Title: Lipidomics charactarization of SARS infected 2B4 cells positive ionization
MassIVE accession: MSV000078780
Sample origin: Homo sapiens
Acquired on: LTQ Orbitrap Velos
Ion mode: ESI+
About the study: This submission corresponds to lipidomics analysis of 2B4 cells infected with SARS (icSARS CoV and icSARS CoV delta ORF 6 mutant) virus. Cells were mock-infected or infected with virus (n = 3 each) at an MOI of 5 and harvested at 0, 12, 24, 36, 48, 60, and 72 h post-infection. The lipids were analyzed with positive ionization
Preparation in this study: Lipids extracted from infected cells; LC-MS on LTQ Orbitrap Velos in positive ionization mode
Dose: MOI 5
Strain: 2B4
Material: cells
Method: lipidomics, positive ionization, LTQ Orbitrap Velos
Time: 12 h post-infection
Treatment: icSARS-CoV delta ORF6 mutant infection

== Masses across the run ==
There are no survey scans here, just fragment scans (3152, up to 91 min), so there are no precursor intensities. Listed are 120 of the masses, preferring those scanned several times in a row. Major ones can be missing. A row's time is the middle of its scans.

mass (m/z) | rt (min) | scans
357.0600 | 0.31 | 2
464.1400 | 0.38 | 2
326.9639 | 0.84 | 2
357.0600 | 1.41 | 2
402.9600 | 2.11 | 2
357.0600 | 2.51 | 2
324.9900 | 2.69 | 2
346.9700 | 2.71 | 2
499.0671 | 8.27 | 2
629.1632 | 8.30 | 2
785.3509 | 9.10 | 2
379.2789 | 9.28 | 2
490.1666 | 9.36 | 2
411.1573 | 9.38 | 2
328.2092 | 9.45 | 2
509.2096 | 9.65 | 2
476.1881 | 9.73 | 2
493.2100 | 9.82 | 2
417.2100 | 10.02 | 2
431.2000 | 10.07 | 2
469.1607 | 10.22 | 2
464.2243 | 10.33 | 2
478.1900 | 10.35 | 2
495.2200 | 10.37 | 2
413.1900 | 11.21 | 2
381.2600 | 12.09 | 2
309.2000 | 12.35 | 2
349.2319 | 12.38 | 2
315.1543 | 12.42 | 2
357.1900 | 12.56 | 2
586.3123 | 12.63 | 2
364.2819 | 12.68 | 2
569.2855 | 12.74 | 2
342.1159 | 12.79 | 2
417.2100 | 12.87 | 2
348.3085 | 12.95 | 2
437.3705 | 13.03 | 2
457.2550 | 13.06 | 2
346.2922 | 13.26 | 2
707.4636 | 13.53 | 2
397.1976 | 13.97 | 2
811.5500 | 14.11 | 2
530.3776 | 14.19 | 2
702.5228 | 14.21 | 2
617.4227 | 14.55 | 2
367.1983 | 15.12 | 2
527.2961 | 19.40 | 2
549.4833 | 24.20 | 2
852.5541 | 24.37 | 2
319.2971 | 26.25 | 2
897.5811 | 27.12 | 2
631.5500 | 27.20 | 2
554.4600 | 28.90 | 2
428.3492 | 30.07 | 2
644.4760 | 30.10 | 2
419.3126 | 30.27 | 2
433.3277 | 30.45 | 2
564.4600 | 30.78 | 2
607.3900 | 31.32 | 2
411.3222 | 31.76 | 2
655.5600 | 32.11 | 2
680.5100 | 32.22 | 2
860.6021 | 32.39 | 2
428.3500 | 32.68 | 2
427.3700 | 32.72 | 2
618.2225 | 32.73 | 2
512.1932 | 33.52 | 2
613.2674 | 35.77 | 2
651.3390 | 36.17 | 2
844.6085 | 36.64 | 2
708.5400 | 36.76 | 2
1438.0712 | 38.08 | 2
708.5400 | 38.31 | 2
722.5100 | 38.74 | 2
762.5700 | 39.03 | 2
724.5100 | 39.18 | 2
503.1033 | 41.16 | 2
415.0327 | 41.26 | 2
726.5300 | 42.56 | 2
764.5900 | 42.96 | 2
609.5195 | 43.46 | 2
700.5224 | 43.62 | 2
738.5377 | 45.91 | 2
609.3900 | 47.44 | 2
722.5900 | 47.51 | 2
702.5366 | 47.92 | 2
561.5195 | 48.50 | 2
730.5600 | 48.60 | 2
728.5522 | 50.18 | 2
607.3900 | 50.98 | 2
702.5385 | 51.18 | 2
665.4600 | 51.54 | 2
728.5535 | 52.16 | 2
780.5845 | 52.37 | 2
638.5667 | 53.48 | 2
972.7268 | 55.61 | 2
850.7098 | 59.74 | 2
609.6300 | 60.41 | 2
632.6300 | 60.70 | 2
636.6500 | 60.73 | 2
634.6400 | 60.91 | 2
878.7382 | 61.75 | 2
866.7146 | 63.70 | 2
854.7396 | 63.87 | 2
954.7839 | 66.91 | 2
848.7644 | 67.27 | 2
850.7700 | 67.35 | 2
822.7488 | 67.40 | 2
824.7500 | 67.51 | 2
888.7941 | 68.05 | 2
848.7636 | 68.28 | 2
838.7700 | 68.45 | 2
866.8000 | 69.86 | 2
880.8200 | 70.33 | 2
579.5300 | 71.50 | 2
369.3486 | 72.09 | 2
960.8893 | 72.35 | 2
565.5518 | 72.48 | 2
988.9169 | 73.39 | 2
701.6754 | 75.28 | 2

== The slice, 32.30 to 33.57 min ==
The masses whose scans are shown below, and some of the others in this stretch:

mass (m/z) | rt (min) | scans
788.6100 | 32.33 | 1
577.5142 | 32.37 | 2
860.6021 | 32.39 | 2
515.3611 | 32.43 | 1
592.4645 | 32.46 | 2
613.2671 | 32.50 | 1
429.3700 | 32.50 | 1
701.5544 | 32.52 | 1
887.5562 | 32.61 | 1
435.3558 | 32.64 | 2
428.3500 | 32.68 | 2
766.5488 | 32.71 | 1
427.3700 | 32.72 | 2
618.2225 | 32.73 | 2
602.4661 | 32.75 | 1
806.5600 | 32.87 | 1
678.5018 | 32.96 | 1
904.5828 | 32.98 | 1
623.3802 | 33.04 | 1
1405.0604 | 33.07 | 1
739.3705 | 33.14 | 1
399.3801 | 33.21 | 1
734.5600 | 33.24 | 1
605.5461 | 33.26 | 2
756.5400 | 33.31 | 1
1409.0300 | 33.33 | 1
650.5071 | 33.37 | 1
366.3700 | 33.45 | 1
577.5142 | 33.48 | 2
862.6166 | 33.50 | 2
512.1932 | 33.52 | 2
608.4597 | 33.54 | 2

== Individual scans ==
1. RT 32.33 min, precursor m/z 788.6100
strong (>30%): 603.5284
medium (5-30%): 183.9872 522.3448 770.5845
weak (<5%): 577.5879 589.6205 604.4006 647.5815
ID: A weak lead: PA 41:2, C44H83O8P, [M+NH4]+.
Peaks:
  603.5284 C39H71O4+

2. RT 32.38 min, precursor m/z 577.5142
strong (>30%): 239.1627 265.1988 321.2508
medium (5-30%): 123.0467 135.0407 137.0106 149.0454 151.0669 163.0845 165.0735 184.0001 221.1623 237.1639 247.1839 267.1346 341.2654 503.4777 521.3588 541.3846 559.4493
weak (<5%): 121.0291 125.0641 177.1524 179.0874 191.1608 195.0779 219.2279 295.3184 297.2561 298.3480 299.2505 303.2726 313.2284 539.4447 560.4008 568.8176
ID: The ion is C37H69O4+. This scan alone may not settle the call.

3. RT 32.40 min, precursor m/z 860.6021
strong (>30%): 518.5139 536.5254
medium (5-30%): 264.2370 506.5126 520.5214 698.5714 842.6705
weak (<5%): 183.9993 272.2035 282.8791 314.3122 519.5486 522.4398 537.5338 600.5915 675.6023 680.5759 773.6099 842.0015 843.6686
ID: The ion is C46H86NO13+. This scan alone may not settle the call.

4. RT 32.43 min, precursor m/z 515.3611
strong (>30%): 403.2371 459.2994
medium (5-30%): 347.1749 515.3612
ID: Tentatively Irgafos 38, CCOP(Oc1c(C)cc(C(C)(C)C)cc1C(C)(C)C)Oc1c(C)cc(C(C)(C)C)cc1C(C)(C)C or a related isomer (C32H51O3P, [M+H]+).
Chance of each structure for C32H51O3P [M+H]+:
  0.21 Irgafos 38, CCOP(Oc1c(C)cc(C(C)(C)C)cc1C(C)(C)C)Oc1c(C)cc(C(C)(C)C)cc1C(C)(C)C
  0.07 CCCCOP(Oc1ccc(C(C)(C)C)cc1C(C)(C)C)Oc1ccc(C(C)(C)C)cc1C(C)(C)C (in silico)
  0.07 tert-butyl bis(2,4-ditert-butylphenyl) phosphite, CC(C)(C)OP(Oc1ccc(C(C)(C)C)cc1C(C)(C)C)Oc1ccc(C(C)(C)C)cc1C(C)(C)C
  0.65 none of these
Peaks:
  515.3612 C32H52O3P+ precursor
  459.2994 C28H44O3P+
  403.2371 C24H36O3P+
  347.1749 C20H28O3P+

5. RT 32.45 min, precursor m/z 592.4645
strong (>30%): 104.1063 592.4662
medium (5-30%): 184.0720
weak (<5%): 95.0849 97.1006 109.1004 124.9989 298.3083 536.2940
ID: Ion C32H67NO6P+, likely [M+H]+ of C32H66NO6P; structure open.
Peaks:
  592.4662 C32H67NO6P+ precursor
  298.3083 C19H40NO+
  184.0720 C5H15NO4P+
  104.1063 C5H14NO+

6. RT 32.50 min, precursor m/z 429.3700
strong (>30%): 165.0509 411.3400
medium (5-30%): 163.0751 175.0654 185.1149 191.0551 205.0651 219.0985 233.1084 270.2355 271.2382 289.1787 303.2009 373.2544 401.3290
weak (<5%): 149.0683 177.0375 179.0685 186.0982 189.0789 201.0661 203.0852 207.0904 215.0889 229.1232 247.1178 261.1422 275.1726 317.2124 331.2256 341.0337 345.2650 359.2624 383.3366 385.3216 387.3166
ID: Best ion formula, uncertain: C29H49O2+. This scan alone may not settle the call. Some main peaks are unassigned, so the spectrum may be mixed.

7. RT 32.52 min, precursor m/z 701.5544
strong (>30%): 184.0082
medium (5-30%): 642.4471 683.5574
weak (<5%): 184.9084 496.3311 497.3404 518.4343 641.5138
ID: Best ion formula, uncertain: C39H78N2O6P+. This scan alone may not settle the call.

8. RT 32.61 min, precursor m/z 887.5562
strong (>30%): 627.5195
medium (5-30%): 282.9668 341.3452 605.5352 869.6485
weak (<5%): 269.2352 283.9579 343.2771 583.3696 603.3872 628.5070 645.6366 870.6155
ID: Ion C45H85NaO13P+, likely [M+Na]+ of C45H85O13P; structure open. Likely class: Glycerophospholipids. This scan alone may not settle the call.

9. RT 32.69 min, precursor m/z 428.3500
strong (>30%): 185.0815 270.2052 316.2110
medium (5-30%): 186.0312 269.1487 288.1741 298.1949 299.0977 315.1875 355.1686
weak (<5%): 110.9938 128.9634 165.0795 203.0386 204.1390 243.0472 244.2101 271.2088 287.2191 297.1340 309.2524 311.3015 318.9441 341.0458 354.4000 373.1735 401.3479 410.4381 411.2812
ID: Best ion formula, uncertain: C28H46NO2+. This scan alone may not settle the call. Some main peaks are unassigned, so the spectrum may be mixed.

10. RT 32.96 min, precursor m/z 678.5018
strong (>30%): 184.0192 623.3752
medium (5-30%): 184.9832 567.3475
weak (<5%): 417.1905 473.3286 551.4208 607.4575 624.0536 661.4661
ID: Best ion formula, uncertain: C36H73NO8P+. This scan alone may not settle the call. Some main peaks are unassigned, so the spectrum may be mixed.

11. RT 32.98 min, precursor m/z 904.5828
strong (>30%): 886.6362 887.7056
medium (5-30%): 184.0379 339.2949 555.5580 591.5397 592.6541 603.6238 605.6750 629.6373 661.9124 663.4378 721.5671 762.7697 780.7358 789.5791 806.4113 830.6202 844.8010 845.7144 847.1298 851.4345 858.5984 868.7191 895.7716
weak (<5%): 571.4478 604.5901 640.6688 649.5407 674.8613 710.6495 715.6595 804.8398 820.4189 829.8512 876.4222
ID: Best ion formula, uncertain: C47H87NO13P+. This scan alone may not settle the call. Some main peaks are unassigned, so the spectrum may be mixed.

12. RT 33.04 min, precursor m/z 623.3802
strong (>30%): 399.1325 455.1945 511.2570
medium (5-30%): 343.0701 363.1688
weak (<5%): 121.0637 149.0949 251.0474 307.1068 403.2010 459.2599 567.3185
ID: Formula candidates: C40H51N2O4+ 0.24.

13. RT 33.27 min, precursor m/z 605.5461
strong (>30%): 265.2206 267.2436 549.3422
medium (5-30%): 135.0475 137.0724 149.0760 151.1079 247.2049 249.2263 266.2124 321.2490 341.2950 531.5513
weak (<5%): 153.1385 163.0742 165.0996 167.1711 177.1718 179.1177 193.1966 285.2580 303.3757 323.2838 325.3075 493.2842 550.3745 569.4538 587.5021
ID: The ion is C39H73O4+. This scan alone may not settle the call.

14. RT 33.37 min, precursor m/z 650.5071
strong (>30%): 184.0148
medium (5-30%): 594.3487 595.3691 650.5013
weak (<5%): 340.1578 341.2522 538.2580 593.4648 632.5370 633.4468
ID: Reads as inorganic or metal-containing ion. This scan alone may not settle the call.

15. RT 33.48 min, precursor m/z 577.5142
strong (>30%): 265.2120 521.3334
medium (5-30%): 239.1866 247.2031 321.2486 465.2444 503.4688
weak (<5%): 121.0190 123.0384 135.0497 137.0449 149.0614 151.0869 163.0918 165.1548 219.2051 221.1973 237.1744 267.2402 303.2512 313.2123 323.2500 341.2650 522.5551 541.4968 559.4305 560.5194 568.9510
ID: The ion is C37H69O4+. This scan alone may not settle the call. Some main peaks are unassigned, so the spectrum may be mixed.

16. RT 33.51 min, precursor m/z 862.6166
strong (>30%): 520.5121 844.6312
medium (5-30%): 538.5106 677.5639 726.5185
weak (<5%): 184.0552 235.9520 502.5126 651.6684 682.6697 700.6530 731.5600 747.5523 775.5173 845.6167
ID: Best ion formula, uncertain: C46H88NO13+. This scan alone may not settle the call. Some main peaks are unassigned, so the spectrum may be mixed.

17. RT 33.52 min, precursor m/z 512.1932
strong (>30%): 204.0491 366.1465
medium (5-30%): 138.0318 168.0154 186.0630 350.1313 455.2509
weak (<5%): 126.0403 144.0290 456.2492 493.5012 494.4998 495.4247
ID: Tentatively globo-H, CC(=O)NC1C(O)OC(CO)C(O)C1OC1OC(CO)C(O)C(O)C1OC1OC(C)C(O)C(O)C1O or a related isomer (C20H35NO15, [M+H-H2O]+). Likely class: Organooxygen compounds. This scan alone may not settle the call.
Chance of each structure for C20H35NO15 [M+H-H2O]+:
  0.28 globo-H, CC(=O)NC1C(O)OC(CO)C(O)C1OC1OC(CO)C(O)C(O)C1OC1OC(C)C(O)C(O)C1O
  0.07 Glycan Le-X Trisaccharide, CC(=O)NC1C(O)OC(CO)C(OC2OC(CO)C(O)C(O)C2O)C1OC1OC(C)C(O)C(O)C1O
  0.05 Glycan Le-A Trisaccharide, CC(=O)NC1C(O)OC(CO)C(OC2OC(C)C(O)C(O)C2O)C1OC1OC(CO)C(O)C(O)C1O
  0.60 none of these
Peaks:
  204.0491 C7H10NO6+

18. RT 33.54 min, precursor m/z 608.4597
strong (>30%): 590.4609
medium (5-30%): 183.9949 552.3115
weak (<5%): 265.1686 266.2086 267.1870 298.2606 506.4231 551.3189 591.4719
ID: Best ion formula, uncertain: C32H67NO7P+. Some main peaks are unassigned, so the spectrum may be mixed.

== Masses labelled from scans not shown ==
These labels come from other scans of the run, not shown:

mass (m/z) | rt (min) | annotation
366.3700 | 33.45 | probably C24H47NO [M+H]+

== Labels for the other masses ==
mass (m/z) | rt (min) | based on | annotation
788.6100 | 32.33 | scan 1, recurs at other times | tentatively PA 41:2, C44H83O8P [M+NH4]+ (perhaps background, or a peak's tail)
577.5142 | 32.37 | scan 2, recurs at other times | probably C37H69O4+ (perhaps background, or a peak's tail)
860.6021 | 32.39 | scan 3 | probably C46H86NO13+
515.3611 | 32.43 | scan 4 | tentatively Irgafos 38 or an isomer, C32H51O3P [M+H]+, usually a lab contaminant
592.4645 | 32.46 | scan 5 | probably C32H66NO6P [M+H]+
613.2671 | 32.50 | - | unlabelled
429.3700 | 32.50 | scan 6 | tentatively C29H49O2+ (the spectrum may be mixed)
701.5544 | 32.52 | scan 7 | tentatively C39H78N2O6P+
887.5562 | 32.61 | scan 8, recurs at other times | probably C45H85O13P [M+Na]+ (perhaps background, or a peak's tail)
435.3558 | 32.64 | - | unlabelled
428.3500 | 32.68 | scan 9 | tentatively C28H46NO2+ (the spectrum may be mixed)
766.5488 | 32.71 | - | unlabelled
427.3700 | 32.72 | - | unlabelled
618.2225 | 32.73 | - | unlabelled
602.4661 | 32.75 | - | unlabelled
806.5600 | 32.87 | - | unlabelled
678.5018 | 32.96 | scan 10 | tentatively C36H73NO8P+ (the spectrum may be mixed)
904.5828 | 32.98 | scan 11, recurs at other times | tentatively C47H87NO13P+ (the spectrum may be mixed) (perhaps background, or a peak's tail)
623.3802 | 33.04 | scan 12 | unlabelled
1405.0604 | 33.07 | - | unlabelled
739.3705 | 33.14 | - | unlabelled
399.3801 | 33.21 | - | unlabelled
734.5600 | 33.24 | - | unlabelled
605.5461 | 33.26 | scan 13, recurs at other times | probably C39H73O4+ (perhaps background, or a peak's tail)
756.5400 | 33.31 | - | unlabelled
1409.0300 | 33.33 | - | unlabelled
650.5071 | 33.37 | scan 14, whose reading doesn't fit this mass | unlabelled
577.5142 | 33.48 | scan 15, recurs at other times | probably C37H69O4+ (the spectrum may be mixed) (perhaps background, or a peak's tail)
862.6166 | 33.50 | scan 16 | tentatively C46H88NO13+ (the spectrum may be mixed)
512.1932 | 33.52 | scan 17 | tentatively globo-H or an isomer, C20H35NO15 [M+H-H2O]+
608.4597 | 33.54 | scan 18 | tentatively C32H67NO7P+ (the spectrum may be mixed)